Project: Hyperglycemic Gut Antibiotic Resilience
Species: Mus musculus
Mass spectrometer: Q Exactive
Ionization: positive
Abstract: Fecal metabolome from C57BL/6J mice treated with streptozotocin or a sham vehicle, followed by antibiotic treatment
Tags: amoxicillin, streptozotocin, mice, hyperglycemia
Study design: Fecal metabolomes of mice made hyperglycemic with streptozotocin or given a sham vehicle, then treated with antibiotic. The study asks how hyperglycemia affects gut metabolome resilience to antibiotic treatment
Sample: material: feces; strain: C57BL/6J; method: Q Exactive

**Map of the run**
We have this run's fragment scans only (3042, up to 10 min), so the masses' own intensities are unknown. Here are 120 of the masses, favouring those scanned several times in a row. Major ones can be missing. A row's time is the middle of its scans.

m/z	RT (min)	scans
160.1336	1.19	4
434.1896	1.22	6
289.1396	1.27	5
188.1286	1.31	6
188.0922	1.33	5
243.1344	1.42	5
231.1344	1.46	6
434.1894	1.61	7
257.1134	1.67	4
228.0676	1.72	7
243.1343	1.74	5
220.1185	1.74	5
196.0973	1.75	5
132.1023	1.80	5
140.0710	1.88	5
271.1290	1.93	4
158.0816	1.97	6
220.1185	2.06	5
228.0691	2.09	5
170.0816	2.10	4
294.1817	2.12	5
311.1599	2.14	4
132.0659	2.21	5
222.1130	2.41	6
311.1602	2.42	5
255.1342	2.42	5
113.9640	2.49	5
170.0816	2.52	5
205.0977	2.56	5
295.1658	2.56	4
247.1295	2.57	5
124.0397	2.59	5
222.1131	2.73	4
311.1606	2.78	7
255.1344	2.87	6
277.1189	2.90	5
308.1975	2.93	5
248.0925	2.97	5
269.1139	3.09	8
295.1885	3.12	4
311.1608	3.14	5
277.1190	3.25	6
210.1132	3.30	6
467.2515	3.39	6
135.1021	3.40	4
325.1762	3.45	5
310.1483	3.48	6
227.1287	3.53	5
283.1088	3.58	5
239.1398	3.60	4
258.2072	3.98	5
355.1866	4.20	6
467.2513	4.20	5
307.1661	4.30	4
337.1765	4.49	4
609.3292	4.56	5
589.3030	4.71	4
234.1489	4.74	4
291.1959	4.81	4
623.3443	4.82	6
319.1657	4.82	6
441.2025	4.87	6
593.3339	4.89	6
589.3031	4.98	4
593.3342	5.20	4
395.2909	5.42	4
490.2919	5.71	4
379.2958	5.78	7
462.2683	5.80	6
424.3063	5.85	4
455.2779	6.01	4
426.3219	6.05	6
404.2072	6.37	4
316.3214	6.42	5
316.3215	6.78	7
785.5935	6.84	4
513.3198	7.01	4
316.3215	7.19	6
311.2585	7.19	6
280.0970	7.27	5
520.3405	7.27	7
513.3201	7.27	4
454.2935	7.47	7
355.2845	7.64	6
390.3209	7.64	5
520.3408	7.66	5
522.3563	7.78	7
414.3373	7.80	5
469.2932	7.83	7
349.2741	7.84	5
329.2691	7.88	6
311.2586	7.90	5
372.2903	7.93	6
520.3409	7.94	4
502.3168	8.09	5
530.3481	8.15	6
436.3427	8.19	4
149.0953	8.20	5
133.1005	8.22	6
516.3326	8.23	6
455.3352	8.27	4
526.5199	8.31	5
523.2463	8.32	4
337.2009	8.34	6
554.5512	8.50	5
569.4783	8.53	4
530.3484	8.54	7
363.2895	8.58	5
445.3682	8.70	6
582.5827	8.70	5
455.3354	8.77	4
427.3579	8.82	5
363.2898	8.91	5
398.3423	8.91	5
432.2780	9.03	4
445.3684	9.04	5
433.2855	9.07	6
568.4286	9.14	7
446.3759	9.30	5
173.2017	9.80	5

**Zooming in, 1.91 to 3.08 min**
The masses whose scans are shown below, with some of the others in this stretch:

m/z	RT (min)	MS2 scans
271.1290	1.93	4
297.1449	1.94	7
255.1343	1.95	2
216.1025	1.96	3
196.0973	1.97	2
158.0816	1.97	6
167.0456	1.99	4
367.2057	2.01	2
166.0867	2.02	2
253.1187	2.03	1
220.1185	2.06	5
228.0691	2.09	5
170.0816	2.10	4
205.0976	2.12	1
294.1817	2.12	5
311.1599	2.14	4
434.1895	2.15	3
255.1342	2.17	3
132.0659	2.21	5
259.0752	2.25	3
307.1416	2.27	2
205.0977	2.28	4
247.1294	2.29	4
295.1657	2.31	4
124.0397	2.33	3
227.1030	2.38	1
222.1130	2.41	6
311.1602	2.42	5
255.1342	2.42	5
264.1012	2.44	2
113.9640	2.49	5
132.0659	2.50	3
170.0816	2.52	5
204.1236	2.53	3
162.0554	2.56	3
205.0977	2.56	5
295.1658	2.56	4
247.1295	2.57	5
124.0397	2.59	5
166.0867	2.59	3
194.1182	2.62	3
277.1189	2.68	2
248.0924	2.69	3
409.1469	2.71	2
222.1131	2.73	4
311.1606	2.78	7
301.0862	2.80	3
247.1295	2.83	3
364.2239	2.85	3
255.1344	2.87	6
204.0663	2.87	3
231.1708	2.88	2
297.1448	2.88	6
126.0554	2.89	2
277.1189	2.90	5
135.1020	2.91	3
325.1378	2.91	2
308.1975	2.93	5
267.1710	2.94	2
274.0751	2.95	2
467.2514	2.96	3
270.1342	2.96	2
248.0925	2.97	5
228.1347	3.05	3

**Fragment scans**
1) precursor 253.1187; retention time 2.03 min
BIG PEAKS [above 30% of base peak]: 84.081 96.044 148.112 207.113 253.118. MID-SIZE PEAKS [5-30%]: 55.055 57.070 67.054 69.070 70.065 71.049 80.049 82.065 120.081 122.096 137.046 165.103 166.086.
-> Ion formula C12H17N2O4+; adduct and structure open. Class: Carboxylic acids and derivatives.
Assigned peaks: m/z 55.055 C4H7+; m/z 57.070 C4H9+; m/z 67.054 C5H7+; m/z 69.070 C5H9+; m/z 70.065 C4H8N+; m/z 71.049 C4H7O+; m/z 80.049 C5H6N+; m/z 82.065 C5H8N+; m/z 84.081 C5H10N+; m/z 96.044 C5H6NO+; m/z 120.081 C8H10N+; m/z 122.096 C8H12N+; m/z 148.112 C10H14N+; m/z 165.103 C9H13N2O+ (loss of C3H4O3); m/z 166.086 C9H12NO2+ (loss of C3H5NO2); m/z 207.113 C11H15N2O2+ (loss of CH2O2); m/z 253.118 precursor

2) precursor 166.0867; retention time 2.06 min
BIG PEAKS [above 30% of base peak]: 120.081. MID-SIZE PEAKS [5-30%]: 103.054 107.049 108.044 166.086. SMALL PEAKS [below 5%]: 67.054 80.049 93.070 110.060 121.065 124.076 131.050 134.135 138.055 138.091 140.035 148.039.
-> [M+H]+, C9H11NO2, NC(Cc1ccccc1)C(=O)O, Phenylalanine [level 2]. (Organic acids and derivatives / Carboxylic acids and derivatives).
Assigned peaks: m/z 93.070 C7H9+ (loss of C2H3NO2); m/z 103.054 C8H7+ (loss of CH5NO2); m/z 107.049 C7H7O+ (loss of C2H5NO); m/z 120.081 C8H10N+ (loss of CH2O2); m/z 131.050 C9H7O+ (loss of H2O + NH3); m/z 166.086 precursor

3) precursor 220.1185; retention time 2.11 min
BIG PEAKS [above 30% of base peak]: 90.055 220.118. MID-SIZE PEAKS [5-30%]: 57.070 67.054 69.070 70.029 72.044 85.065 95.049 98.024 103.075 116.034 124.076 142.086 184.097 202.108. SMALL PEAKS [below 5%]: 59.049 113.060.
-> C9H17NO5, seen as [M+H]+. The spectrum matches pantothenic acid, CC(C)(CO)C(O)C(=O)NCCC(=O)O (MSI level 2). (Organic oxygen compounds / Organooxygen compounds).
Assigned peaks: m/z 57.070 C4H9+; m/z 59.049 C3H7O+; m/z 67.054 C5H7+; m/z 69.070 C5H9+; m/z 70.029 C3H4NO+; m/z 72.044 C3H6NO+; m/z 85.065 C5H9O+; m/z 90.055 C3H8NO2+; m/z 95.049 C6H7O+; m/z 98.024 C4H4NO2+; m/z 103.075 C5H11O2+ (*C(O)C(C)(C)CO); m/z 113.060 C6H9O2+; m/z 116.034 C4H6NO3+ (*C(=O)NCCC(=O)O); m/z 124.076 C7H10NO+; m/z 142.086 C7H12NO2+ (loss of C2H6O3); m/z 184.097 C9H14NO3+ (loss of 2 H2O); m/z 202.108 C9H16NO4+ (loss of H2O); m/z 220.118 precursor

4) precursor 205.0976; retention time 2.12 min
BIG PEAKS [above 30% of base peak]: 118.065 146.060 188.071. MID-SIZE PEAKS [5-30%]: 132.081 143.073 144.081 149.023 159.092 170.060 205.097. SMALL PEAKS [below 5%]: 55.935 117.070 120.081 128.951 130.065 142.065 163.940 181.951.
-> Level 2: Tryptophan | C11H12N2O2 | [M+H]+ | NC(Cc1c[nH]c2ccccc12)C(=O)O. Class: Organoheterocyclic compounds / Indoles and derivatives.
Assigned peaks: m/z 117.070 C9H9+ (loss of C2H4N2O2); m/z 118.065 C8H8N+ (*c1c[nH]c2ccccc12); m/z 130.065 C9H8N+ indolylmethyl (quinolinium); m/z 132.081 C9H10N+ (*Cc1c[nH]c2ccccc12); m/z 142.065 C10H8N+ (loss of CH5NO2); m/z 144.081 C10H10N+ (loss of CH3NO2); m/z 146.060 C9H8NO+ (loss of C2H5NO); m/z 159.092 C10H11N2+ tryptophan immonium; m/z 170.060 C11H8NO+ (loss of H2O + NH3); m/z 188.071 C11H10NO2+ (loss of NH3); m/z 205.097 precursor

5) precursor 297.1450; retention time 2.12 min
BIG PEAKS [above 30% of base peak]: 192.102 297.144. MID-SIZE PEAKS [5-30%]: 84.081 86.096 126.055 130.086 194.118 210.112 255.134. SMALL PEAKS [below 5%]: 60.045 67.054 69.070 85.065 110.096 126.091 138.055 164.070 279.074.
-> C14H21N2O5+; most likely C14H20N2O5 as [M+H]+. No structure assigned. Class: Carboxylic acids and derivatives.
Assigned peaks: m/z 60.045 C2H6NO+; m/z 67.054 C5H7+; m/z 69.070 C5H9+; m/z 84.081 C5H10N+; m/z 85.065 C5H9O+; m/z 86.096 C5H12N+; m/z 110.096 C7H12N+; m/z 126.055 C6H8NO2+; m/z 126.091 C7H12NO+; m/z 130.086 C6H12NO2+; m/z 138.055 C7H8NO2+; m/z 164.070 C9H10NO2+; m/z 192.102 C11H14NO2+; m/z 194.118 C11H16NO2+; m/z 210.112 C11H16NO3+ (loss of C3H5NO2); m/z 255.134 C12H19N2O4+ (loss of C2H2O); m/z 297.144 precursor
Candidates for C14H20N2O5 [M+H]+, with the chance of each: CC(=O)NC(CCCCn1cc(O)c(=O)cc1C)C(=O)O (in silico) (0.07); CC(=O)NC(CCCCn1ccc(=O)c(O)c1C)C(=O)O (in silico) (0.05); CC(=O)NC(CCCCNCC(=O)c1ccco1)C(=O)O (in silico) (0.04); other (0.84)

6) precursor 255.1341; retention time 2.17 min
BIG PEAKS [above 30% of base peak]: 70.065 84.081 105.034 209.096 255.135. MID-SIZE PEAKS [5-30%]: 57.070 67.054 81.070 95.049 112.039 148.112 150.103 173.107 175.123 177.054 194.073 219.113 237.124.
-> Ion formula C12H19N2O4+; adduct and structure open. May be an in-source fragment.
Assigned peaks: m/z 57.070 C4H9+; m/z 67.054 C5H7+; m/z 70.065 C4H8N+; m/z 81.070 C6H9+; m/z 84.081 C5H10N+; m/z 95.049 C6H7O+; m/z 105.034 C7H5O+; m/z 112.039 C5H6NO2+; m/z 148.112 C10H14N+; m/z 173.107 C11H13N2+; m/z 175.123 C11H15N2+ (loss of CH4O4); m/z 177.054 C10H9O3+; m/z 219.113 C12H15N2O2+ (loss of 2 H2O); m/z 237.124 C12H17N2O3+ (loss of H2O); m/z 255.135 precursor

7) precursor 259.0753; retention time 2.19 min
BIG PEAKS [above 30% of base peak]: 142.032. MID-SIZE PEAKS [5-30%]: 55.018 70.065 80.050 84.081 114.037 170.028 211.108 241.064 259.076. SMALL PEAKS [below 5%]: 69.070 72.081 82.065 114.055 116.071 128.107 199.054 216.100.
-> C10H15N2O4S+; most likely C10H14N2O4S as [M+H]+. No structure assigned.
Assigned peaks: m/z 55.018 C3H3O+; m/z 70.065 C4H8N+; m/z 72.081 C4H10N+; m/z 80.050 C5H6N+; m/z 84.081 C5H10N+; m/z 114.037 C5H8NS+; m/z 128.107 C7H14NO+; m/z 142.032 C6H8NOS+; m/z 170.028 C7H8NO2S+ (loss of C3H7NO2); m/z 211.108 C10H15N2O3+ (loss of OS); m/z 241.064 C10H13N2O3S+ (loss of H2O); m/z 259.076 precursor

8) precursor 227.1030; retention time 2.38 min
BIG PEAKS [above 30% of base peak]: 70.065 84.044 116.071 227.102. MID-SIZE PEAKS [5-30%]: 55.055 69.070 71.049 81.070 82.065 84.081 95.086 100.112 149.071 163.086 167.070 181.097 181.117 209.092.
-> Level 3: C10H14N2O4 | [M+H]+ | PyroGlu-Pro or isomer | O=C1CCC(C(=O)N2CCCC2C(=O)O)N1. Belongs to Organic acids and derivatives > Carboxylic acids and derivatives.
Assigned peaks: m/z 70.065 C4H8N+; m/z 84.044 C4H6NO+; m/z 84.081 C5H10N+; m/z 116.071 C5H10NO2+; m/z 181.097 C9H13N2O2+ (loss of CH2O2); m/z 209.092 C10H13N2O3+ (loss of H2O); m/z 227.102 precursor

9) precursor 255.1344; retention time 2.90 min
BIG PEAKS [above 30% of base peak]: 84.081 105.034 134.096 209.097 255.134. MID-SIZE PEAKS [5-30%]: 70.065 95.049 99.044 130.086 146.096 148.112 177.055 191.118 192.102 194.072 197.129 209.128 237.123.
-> C12H19N2O4+; most likely C12H18N2O4 as [M+H]+. No structure assigned. Class: Carboxylic acids and derivatives.
Assigned peaks: m/z 70.065 C4H8N+; m/z 84.081 C5H10N+; m/z 95.049 C6H7O+; m/z 99.044 C5H7O2+; m/z 105.034 C7H5O+; m/z 130.086 C6H12NO2+; m/z 134.096 C9H12N+; m/z 146.096 C10H12N+; m/z 148.112 C10H14N+; m/z 177.055 C10H9O3+; m/z 191.118 C11H15N2O+ (loss of CH2O2 + H2O); m/z 192.102 C11H14NO2+ (loss of CH5NO2); m/z 197.129 C10H17N2O2+ (loss of C2H2O2); m/z 209.128 C11H17N2O2+ (loss of CH2O2); m/z 237.123 C12H17N2O3+ (loss of H2O); m/z 255.134 precursor

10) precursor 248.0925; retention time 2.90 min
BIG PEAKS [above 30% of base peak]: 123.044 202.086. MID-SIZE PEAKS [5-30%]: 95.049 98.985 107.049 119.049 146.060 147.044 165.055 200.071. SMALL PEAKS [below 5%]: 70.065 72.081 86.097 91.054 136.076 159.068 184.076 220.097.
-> C13H14NO4+; most likely C13H13NO4 as [M+H]+. No structure assigned. Class: Carboxylic acids and derivatives.
Assigned peaks: m/z 91.054 C7H7+; m/z 95.049 C6H7O+; m/z 107.049 C7H7O+; m/z 119.049 C8H7O+; m/z 123.044 C7H7O2+; m/z 146.060 C9H8NO+; m/z 147.044 C9H7O2+; m/z 165.055 C9H9O3+ (loss of C4H5NO); m/z 200.071 C12H10NO2+ (loss of CH4O2); m/z 202.086 C12H12NO2+ (loss of CH2O2)

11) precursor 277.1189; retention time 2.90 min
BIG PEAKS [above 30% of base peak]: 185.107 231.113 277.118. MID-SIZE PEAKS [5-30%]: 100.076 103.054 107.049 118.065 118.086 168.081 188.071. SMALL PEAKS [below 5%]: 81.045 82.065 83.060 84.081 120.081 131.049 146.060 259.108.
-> C14H17N2O4+; most likely C14H16N2O4 as [M+H]+. No structure assigned. Class: Carboxylic acids and derivatives.
Assigned peaks: m/z 81.045 C4H5N2+; m/z 82.065 C5H8N+; m/z 83.060 C4H7N2+; m/z 84.081 C5H10N+; m/z 100.076 C5H10NO+; m/z 103.054 C8H7+; m/z 107.049 C7H7O+; m/z 118.065 C8H8N+; m/z 118.086 C5H12NO2+; m/z 120.081 C8H10N+; m/z 131.049 C9H7O+; m/z 146.060 C9H8NO+; m/z 168.081 C12H10N+; m/z 185.107 C12H13N2+ (loss of C2H4O4); m/z 188.071 C11H10NO2+ (loss of C3H7NO2); m/z 231.113 C13H15N2O2+ (loss of CH2O2); m/z 259.108 C14H15N2O3+ (loss of H2O); m/z 277.118 precursor
Candidates for C14H16N2O4 [M+H]+, with the chance of each: N#CCCC(NC(Cc1ccccc1)C(=O)O)C(=O)O (in silico) (0.09); 2-(1-carboxyethylamino)-3-(1H-indol-3-yl)propanoic acid, CC(NC(Cc1c[nH]c2ccccc12)C(=O)O)C(=O)O (0.04); other (0.87)

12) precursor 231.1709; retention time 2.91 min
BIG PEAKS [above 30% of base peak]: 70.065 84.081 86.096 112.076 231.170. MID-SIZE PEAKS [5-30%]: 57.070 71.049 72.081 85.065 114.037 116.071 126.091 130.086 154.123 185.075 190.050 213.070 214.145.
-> Ion formula C11H23N2O3+; adduct and structure open.
Assigned peaks: m/z 57.070 C4H9+; m/z 70.065 C4H8N+; m/z 71.049 C4H7O+; m/z 72.081 C4H10N+; m/z 84.081 C5H10N+; m/z 85.065 C5H9O+; m/z 86.096 C5H12N+; m/z 112.076 C6H10NO+; m/z 116.071 C5H10NO2+; m/z 126.091 C7H12NO+; m/z 130.086 C6H12NO2+; m/z 154.123 C9H16NO+ (loss of C2H7NO2); m/z 214.145 C11H20NO3+ (loss of NH3); m/z 231.170 precursor

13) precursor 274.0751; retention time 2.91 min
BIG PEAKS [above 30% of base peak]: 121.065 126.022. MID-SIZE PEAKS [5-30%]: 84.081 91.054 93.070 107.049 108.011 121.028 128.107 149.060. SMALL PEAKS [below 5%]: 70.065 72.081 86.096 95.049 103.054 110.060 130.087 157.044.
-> C11H16NO5S+; most likely C11H15NO5S as [M+H]+. No structure assigned.
Assigned peaks: m/z 72.081 C4H10N+; m/z 84.081 C5H10N+; m/z 86.096 C5H12N+; m/z 91.054 C7H7+; m/z 93.070 C7H9+; m/z 103.054 C8H7+; m/z 107.049 C7H7O+; m/z 108.011 C2H6NO2S+; m/z 121.028 C7H5O2+; m/z 121.065 C8H9O+; m/z 126.022 C2H8NO3S+; m/z 128.107 C7H14NO+; m/z 149.060 C9H9O2+
Candidates for C11H15NO5S [M+H]+, with the chance of each: O=C(CCc1cccc(O)c1)NCCS(=O)(=O)O (in silico) (0.19); other (0.81)

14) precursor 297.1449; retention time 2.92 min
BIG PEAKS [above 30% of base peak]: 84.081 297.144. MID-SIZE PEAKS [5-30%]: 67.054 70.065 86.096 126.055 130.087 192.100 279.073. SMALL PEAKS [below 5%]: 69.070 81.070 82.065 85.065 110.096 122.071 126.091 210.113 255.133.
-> C14H21N2O5+; most likely C14H20N2O5 as [M+H]+. No structure assigned. Class: Carboxylic acids and derivatives.
Assigned peaks: m/z 67.054 C5H7+; m/z 69.070 C5H9+; m/z 70.065 C4H8N+; m/z 81.070 C6H9+; m/z 82.065 C5H8N+; m/z 84.081 C5H10N+; m/z 85.065 C5H9O+; m/z 86.096 C5H12N+; m/z 110.096 C7H12N+; m/z 126.055 C6H8NO2+; m/z 126.091 C7H12NO+; m/z 130.087 C6H12NO2+; m/z 210.113 C11H16NO3+ (loss of C3H5NO2); m/z 255.133 C12H19N2O4+ (loss of C2H2O); m/z 297.144 precursor
Candidates for C14H20N2O5 [M+H]+, with the chance of each: CC(=O)NC(CCCCn1ccc(=O)c(O)c1C)C(=O)O (in silico) (0.10); CC(=O)NC(CCCCn1cc(O)c(=O)cc1C)C(=O)O (in silico) (0.07); other (0.83)

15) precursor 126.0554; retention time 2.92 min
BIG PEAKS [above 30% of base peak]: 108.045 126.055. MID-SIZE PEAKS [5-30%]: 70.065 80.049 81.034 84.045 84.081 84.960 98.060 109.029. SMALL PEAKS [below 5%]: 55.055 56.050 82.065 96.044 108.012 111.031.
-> Ion formula C6H8NO2+; adduct and structure open. May be an in-source fragment.
Assigned peaks: m/z 55.055 C4H7+ (loss of C2HNO2); m/z 56.050 C3H6N+ (loss of C3H2O2); m/z 70.065 C4H8N+ (loss of C2O2); m/z 80.049 C5H6N+ (loss of CH2O2); m/z 81.034 C5H5O+ (loss of CH3NO); m/z 82.065 C5H8N+ (loss of CO2); m/z 84.045 C4H6NO+ (loss of C2H2O); m/z 98.060 C5H8NO+ (loss of CO); m/z 108.045 C6H6NO+ (loss of H2O); m/z 109.029 C6H5O2+ (loss of NH3); m/z 126.055 precursor

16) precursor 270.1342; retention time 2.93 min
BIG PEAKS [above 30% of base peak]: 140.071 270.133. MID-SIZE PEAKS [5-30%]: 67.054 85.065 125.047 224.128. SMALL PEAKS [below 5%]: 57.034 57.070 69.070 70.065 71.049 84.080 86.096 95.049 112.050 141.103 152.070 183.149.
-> C13H20NO5+; most likely C13H19NO5 as [M+H]+. No structure assigned.
Assigned peaks: m/z 57.070 C4H9+; m/z 67.054 C5H7+; m/z 70.065 C4H8N+; m/z 85.065 C5H9O+; m/z 95.049 C6H7O+; m/z 125.047 C6H7NO2+•; m/z 140.071 C7H10NO2+; m/z 224.128 C12H18NO3+ (loss of CH2O2); m/z 270.133 precursor

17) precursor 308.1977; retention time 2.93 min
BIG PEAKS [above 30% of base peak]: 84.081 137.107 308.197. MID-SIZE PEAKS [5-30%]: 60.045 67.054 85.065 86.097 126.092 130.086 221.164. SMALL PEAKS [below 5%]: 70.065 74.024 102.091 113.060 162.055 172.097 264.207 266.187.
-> Ion formula C16H26N3O3+; adduct and structure open. Class: Carboxylic acids and derivatives.
Assigned peaks: m/z 60.045 C2H6NO+; m/z 67.054 C5H7+; m/z 70.065 C4H8N+; m/z 84.081 C5H10N+; m/z 85.065 C5H9O+; m/z 86.097 C5H12N+; m/z 102.091 C5H12NO+; m/z 126.092 C7H12NO+; m/z 130.086 C6H12NO2+; m/z 137.107 C8H13N2+; m/z 162.055 C9H8NO2+; m/z 172.097 C8H14NO3+; m/z 221.164 C13H21N2O+ (loss of C3H5NO2); m/z 264.207 C15H26N3O+ (loss of CO2); m/z 308.197 precursor
Candidates for C16H25N3O3 [M+H]+, with the chance of each: CC(=O)NC(CCCCn1c(C)nc2c1CCCC2)C(=O)O (in silico) (0.09); CC(=O)NC(CCCCn1ccnc1C1CCCC1)C(=O)O (in silico) (0.04); other (0.87)

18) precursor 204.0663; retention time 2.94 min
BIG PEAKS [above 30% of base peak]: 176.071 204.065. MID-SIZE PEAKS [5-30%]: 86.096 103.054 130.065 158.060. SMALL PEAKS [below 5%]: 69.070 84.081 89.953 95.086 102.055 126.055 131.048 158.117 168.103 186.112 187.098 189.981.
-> C11H10NO3+; most likely C11H9NO3 as [M+H]+. No structure assigned. Class: Quinolines and derivatives.
Assigned peaks: m/z 103.054 C8H7+; m/z 130.065 C9H8N+ (loss of C2H2O3); m/z 158.060 C10H8NO+ (loss of CH2O2); m/z 176.071 C10H10NO2+ (loss of CO); m/z 204.065 precursor

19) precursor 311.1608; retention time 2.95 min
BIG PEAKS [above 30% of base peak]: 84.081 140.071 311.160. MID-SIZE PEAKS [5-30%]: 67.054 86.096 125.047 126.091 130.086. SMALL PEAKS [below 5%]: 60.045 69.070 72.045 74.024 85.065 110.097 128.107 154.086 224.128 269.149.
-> C15H23N2O5+; most likely C15H22N2O5 as [M+H]+. No structure assigned. Class: Carboxylic acids and derivatives.
Assigned peaks: m/z 60.045 C2H6NO+; m/z 67.054 C5H7+; m/z 69.070 C5H9+; m/z 72.045 C3H6NO+; m/z 74.024 C2H4NO2+; m/z 84.081 C5H10N+; m/z 85.065 C5H9O+; m/z 86.096 C5H12N+; m/z 110.097 C7H12N+; m/z 125.047 C6H7NO2+•; m/z 126.091 C7H12NO+; m/z 130.086 C6H12NO2+; m/z 140.071 C7H10NO2+; m/z 154.086 C8H12NO2+; m/z 224.128 C12H18NO3+ (loss of C3H5NO2); m/z 269.149 C13H21N2O4+ (loss of C2H2O); m/z 311.160 precursor
Candidates for C15H22N2O5 [M+H]+, with the chance of each: COc1cn(CCCCC(NC(C)=O)C(=O)O)c(C)cc1=O (in silico) (0.07); CCc1c(O)c(=O)ccn1CCCCC(NC(C)=O)C(=O)O (in silico) (0.03); other (0.90)

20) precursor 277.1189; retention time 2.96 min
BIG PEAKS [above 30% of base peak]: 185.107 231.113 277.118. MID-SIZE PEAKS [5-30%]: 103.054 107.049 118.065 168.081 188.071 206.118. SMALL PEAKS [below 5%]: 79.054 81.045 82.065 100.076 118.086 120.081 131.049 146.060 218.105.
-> C14H17N2O4+; most likely C14H16N2O4 as [M+H]+. No structure assigned. Class: Carboxylic acids and derivatives.
Assigned peaks: m/z 79.054 C6H7+; m/z 81.045 C4H5N2+; m/z 82.065 C5H8N+; m/z 100.076 C5H10NO+; m/z 103.054 C8H7+; m/z 107.049 C7H7O+; m/z 118.065 C8H8N+; m/z 118.086 C5H12NO2+; m/z 120.081 C8H10N+; m/z 131.049 C9H7O+; m/z 146.060 C9H8NO+; m/z 168.081 C12H10N+; m/z 185.107 C12H13N2+ (loss of C2H4O4); m/z 188.071 C11H10NO2+ (loss of C3H7NO2); m/z 206.118 C12H16NO2+ (loss of C2HNO2); m/z 231.113 C13H15N2O2+ (loss of CH2O2); m/z 277.118 precursor
Candidates for C14H16N2O4 [M+H]+, with the chance of each: N#CCCC(NC(Cc1ccccc1)C(=O)O)C(=O)O (in silico) (0.09); 2-(1-carboxyethylamino)-3-(1H-indol-3-yl)propanoic acid, CC(NC(Cc1c[nH]c2ccccc12)C(=O)O)C(=O)O (0.04); other (0.87)

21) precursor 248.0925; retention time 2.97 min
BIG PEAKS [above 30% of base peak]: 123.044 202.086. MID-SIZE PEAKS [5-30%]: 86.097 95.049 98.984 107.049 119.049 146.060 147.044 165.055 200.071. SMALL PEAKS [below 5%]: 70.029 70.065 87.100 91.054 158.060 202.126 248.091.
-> C13H14NO4+; most likely C13H13NO4 as [M+H]+. No structure assigned. Class: Carboxylic acids and derivatives.
Assigned peaks: m/z 70.065 C4H8N+; m/z 91.054 C7H7+; m/z 95.049 C6H7O+; m/z 107.049 C7H7O+; m/z 119.049 C8H7O+; m/z 123.044 C7H7O2+; m/z 146.060 C9H8NO+; m/z 147.044 C9H7O2+; m/z 158.060 C10H8NO+ (loss of C3H6O3); m/z 165.055 C9H9O3+ (loss of C4H5NO); m/z 200.071 C12H10NO2+ (loss of CH4O2); m/z 202.086 C12H12NO2+ (loss of CH2O2); m/z 248.091 precursor

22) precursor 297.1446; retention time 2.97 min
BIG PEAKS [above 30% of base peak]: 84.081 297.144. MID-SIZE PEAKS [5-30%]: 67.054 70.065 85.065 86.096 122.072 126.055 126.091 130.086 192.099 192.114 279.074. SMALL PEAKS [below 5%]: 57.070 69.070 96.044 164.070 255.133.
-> C14H21N2O5+; most likely C14H20N2O5 as [M+H]+. No structure assigned. Class: Carboxylic acids and derivatives.
Assigned peaks: m/z 57.070 C4H9+; m/z 67.054 C5H7+; m/z 69.070 C5H9+; m/z 70.065 C4H8N+; m/z 84.081 C5H10N+; m/z 85.065 C5H9O+; m/z 86.096 C5H12N+; m/z 96.044 C5H6NO+; m/z 126.055 C6H8NO2+; m/z 126.091 C7H12NO+; m/z 130.086 C6H12NO2+; m/z 164.070 C9H10NO2+; m/z 255.133 C12H19N2O4+ (loss of C2H2O); m/z 297.144 precursor
Candidates for C14H20N2O5 [M+H]+, with the chance of each: CC(=O)NC(CCCCn1ccc(=O)c(O)c1C)C(=O)O (in silico) (0.10); CC(=O)NC(CCCCn1cc(O)c(=O)cc1C)C(=O)O (in silico) (0.07); other (0.83)

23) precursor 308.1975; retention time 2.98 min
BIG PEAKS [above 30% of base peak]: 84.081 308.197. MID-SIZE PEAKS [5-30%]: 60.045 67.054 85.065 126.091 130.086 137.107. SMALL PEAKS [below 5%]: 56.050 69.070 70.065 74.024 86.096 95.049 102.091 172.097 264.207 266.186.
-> Ion formula C16H26N3O3+; adduct and structure open. Class: Carboxylic acids and derivatives.
Assigned peaks: m/z 60.045 C2H6NO+; m/z 67.054 C5H7+; m/z 74.024 C2H4NO2+; m/z 84.081 C5H10N+; m/z 85.065 C5H9O+; m/z 86.096 C5H12N+; m/z 126.091 C7H12NO+; m/z 130.086 C6H12NO2+; m/z 137.107 C8H13N2+; m/z 172.097 C8H14NO3+; m/z 308.197 precursor
Candidates for C16H25N3O3 [M+H]+, with the chance of each: CC(=O)NC(CCCCn1c(C)nc2c1CCCC2)C(=O)O (in silico) (0.09); CC(=O)NC(CCCCn1ccnc1C1CCCC1)C(=O)O (in silico) (0.04); other (0.87)

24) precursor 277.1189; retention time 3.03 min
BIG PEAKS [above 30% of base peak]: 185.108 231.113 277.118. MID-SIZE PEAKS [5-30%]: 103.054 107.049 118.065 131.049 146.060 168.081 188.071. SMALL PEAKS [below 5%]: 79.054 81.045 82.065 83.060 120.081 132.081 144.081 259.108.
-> C14H17N2O4+; most likely C14H16N2O4 as [M+H]+. No structure assigned. Class: Carboxylic acids and derivatives.
Assigned peaks: m/z 79.054 C6H7+; m/z 81.045 C4H5N2+; m/z 82.065 C5H8N+; m/z 83.060 C4H7N2+; m/z 103.054 C8H7+; m/z 107.049 C7H7O+; m/z 118.065 C8H8N+; m/z 120.081 C8H10N+; m/z 131.049 C9H7O+; m/z 132.081 C9H10N+; m/z 144.081 C10H10N+; m/z 146.060 C9H8NO+; m/z 168.081 C12H10N+; m/z 185.108 C12H13N2+ (loss of C2H4O4); m/z 188.071 C11H10NO2+ (loss of C3H7NO2); m/z 231.113 C13H15N2O2+ (loss of CH2O2); m/z 277.118 precursor
Candidates for C14H16N2O4 [M+H]+, with the chance of each: N#CCCC(NC(Cc1ccccc1)C(=O)O)C(=O)O (in silico) (0.09); 2-(1-carboxyethylamino)-3-(1H-indol-3-yl)propanoic acid, CC(NC(Cc1c[nH]c2ccccc12)C(=O)O)C(=O)O (0.04); other (0.87)

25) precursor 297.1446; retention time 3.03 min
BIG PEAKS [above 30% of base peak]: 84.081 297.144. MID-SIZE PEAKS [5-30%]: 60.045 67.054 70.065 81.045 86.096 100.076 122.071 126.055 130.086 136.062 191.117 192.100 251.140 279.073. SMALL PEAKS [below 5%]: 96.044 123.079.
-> C14H21N2O5+; most likely C14H20N2O5 as [M+H]+. No structure assigned. Class: Carboxylic acids and derivatives.
Assigned peaks: m/z 60.045 C2H6NO+; m/z 67.054 C5H7+; m/z 70.065 C4H8N+; m/z 81.045 C4H5N2+; m/z 84.081 C5H10N+; m/z 86.096 C5H12N+; m/z 96.044 C5H6NO+; m/z 100.076 C5H10NO+; m/z 126.055 C6H8NO2+; m/z 130.086 C6H12NO2+; m/z 191.117 C11H15N2O+; m/z 251.140 C13H19N2O3+ (loss of CH2O2); m/z 297.144 precursor
Candidates for C14H20N2O5 [M+H]+, with the chance of each: CC(=O)NC(CCCCn1ccc(=O)c(O)c1C)C(=O)O (in silico) (0.10); CC(=O)NC(CCCCn1cc(O)c(=O)cc1C)C(=O)O (in silico) (0.07); other (0.83)

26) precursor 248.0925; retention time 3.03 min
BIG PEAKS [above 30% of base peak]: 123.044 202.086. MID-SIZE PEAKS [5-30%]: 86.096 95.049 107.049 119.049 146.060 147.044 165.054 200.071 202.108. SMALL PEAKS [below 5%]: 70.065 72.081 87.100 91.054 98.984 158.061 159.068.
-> C13H14NO4+; most likely C13H13NO4 as [M+H]+. No structure assigned. Class: Carboxylic acids and derivatives.
Assigned peaks: m/z 70.065 C4H8N+; m/z 95.049 C6H7O+; m/z 107.049 C7H7O+; m/z 119.049 C8H7O+; m/z 123.044 C7H7O2+; m/z 146.060 C9H8NO+; m/z 147.044 C9H7O2+; m/z 165.054 C9H9O3+ (loss of C4H5NO); m/z 200.071 C12H10NO2+ (loss of CH4O2); m/z 202.086 C12H12NO2+ (loss of CH2O2)

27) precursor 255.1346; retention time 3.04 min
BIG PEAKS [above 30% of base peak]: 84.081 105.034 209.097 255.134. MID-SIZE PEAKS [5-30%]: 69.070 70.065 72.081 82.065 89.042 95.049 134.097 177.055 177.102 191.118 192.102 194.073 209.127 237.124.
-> C12H19N2O4+; most likely C12H18N2O4 as [M+H]+. No structure assigned. Class: Carboxylic acids and derivatives.
Assigned peaks: m/z 69.070 C5H9+; m/z 70.065 C4H8N+; m/z 72.081 C4H10N+; m/z 82.065 C5H8N+; m/z 84.081 C5H10N+; m/z 95.049 C6H7O+; m/z 105.034 C7H5O+; m/z 134.097 C9H12N+; m/z 177.055 C10H9O3+; m/z 177.102 C10H13N2O+ (loss of C2H6O3); m/z 191.118 C11H15N2O+ (loss of CH2O2 + H2O); m/z 192.102 C11H14NO2+ (loss of CH5NO2); m/z 237.124 C12H17N2O3+ (loss of H2O); m/z 255.134 precursor

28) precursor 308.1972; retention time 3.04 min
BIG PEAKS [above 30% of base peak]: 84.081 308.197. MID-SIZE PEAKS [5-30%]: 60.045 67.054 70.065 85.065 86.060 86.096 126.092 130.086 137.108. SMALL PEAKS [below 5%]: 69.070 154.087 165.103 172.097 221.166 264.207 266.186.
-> Ion formula C16H26N3O3+; adduct and structure open. Class: Carboxylic acids and derivatives.
Assigned peaks: m/z 60.045 C2H6NO+; m/z 67.054 C5H7+; m/z 69.070 C5H9+; m/z 70.065 C4H8N+; m/z 84.081 C5H10N+; m/z 85.065 C5H9O+; m/z 86.060 C4H8NO+; m/z 86.096 C5H12N+; m/z 126.092 C7H12NO+; m/z 130.086 C6H12NO2+; m/z 137.108 C8H13N2+; m/z 154.087 C8H12NO2+; m/z 165.103 C9H13N2O+; m/z 172.097 C8H14NO3+; m/z 221.166 C13H21N2O+ (loss of C3H5NO2); m/z 264.207 C15H26N3O+ (loss of CO2); m/z 266.186 C14H24N3O2+ (loss of C2H2O); m/z 308.197 precursor
Candidates for C16H25N3O3 [M+H]+, with the chance of each: CC(=O)NC(CCCCn1c(C)nc2c1CCCC2)C(=O)O (in silico) (0.09); CC(=O)NC(CCCCn1ccnc1C1CCCC1)C(=O)O (in silico) (0.04); other (0.87)

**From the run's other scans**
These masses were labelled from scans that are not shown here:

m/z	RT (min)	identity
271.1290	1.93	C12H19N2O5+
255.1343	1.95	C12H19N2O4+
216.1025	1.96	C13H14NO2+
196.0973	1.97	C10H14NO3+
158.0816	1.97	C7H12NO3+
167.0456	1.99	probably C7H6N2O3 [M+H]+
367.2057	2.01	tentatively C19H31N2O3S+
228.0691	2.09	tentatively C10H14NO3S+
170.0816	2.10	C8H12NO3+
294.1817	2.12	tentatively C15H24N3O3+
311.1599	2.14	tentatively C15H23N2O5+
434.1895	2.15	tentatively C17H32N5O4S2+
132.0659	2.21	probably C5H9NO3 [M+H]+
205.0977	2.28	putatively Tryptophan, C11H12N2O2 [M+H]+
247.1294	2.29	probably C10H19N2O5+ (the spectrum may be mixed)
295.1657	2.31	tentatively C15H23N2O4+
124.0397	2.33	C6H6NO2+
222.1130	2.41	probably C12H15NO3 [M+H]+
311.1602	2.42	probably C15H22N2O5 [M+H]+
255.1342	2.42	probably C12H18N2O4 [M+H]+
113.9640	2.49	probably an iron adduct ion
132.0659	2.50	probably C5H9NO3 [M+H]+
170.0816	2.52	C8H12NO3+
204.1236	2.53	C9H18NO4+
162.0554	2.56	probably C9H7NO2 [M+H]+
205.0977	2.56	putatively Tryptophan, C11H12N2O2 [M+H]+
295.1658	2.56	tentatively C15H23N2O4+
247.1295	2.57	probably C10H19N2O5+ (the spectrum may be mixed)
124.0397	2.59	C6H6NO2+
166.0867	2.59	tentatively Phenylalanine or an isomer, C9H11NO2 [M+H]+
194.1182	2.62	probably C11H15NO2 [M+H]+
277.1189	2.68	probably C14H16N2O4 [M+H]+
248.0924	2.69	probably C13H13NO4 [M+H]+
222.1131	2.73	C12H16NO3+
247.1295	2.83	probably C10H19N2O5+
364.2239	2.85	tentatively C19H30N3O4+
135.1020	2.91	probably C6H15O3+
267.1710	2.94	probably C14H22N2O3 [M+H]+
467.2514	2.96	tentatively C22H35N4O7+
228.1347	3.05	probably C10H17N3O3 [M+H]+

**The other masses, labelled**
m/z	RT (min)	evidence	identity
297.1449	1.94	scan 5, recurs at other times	probably C14H20N2O5 [M+H]+ (perhaps background, or a peak's tail)
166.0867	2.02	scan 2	putatively Phenylalanine, C9H11NO2 [M+H]+
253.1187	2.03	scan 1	C12H17N2O4+
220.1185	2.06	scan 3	putatively pantothenic acid, C9H17NO5 [M+H]+
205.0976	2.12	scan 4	putatively Tryptophan, C11H12N2O2 [M+H]+
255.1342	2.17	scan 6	C12H19N2O4+
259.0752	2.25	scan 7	probably C10H14N2O4S [M+H]+
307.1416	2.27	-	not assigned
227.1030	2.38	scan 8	tentatively PyroGlu-Pro or an isomer, C10H14N2O4 [M+H]+
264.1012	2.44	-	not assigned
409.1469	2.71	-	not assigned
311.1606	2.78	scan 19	probably C15H22N2O5 [M+H]+
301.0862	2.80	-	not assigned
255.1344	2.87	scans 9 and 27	probably C12H18N2O4 [M+H]+
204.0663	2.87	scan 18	probably C11H9NO3 [M+H]+
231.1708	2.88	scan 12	C11H23N2O3+
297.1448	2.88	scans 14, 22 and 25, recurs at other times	probably C14H20N2O5 [M+H]+ (perhaps background, or a peak's tail)
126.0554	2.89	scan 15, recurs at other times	C6H8NO2+ (perhaps background, or a peak's tail)
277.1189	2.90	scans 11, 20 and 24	probably C14H16N2O4 [M+H]+
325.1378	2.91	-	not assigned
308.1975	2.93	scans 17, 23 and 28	C16H26N3O3+
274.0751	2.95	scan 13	probably C11H15NO5S [M+H]+
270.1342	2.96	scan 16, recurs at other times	probably C13H19NO5 [M+H]+ (perhaps background, or a peak's tail)
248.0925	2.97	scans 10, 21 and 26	probably C13H13NO4 [M+H]+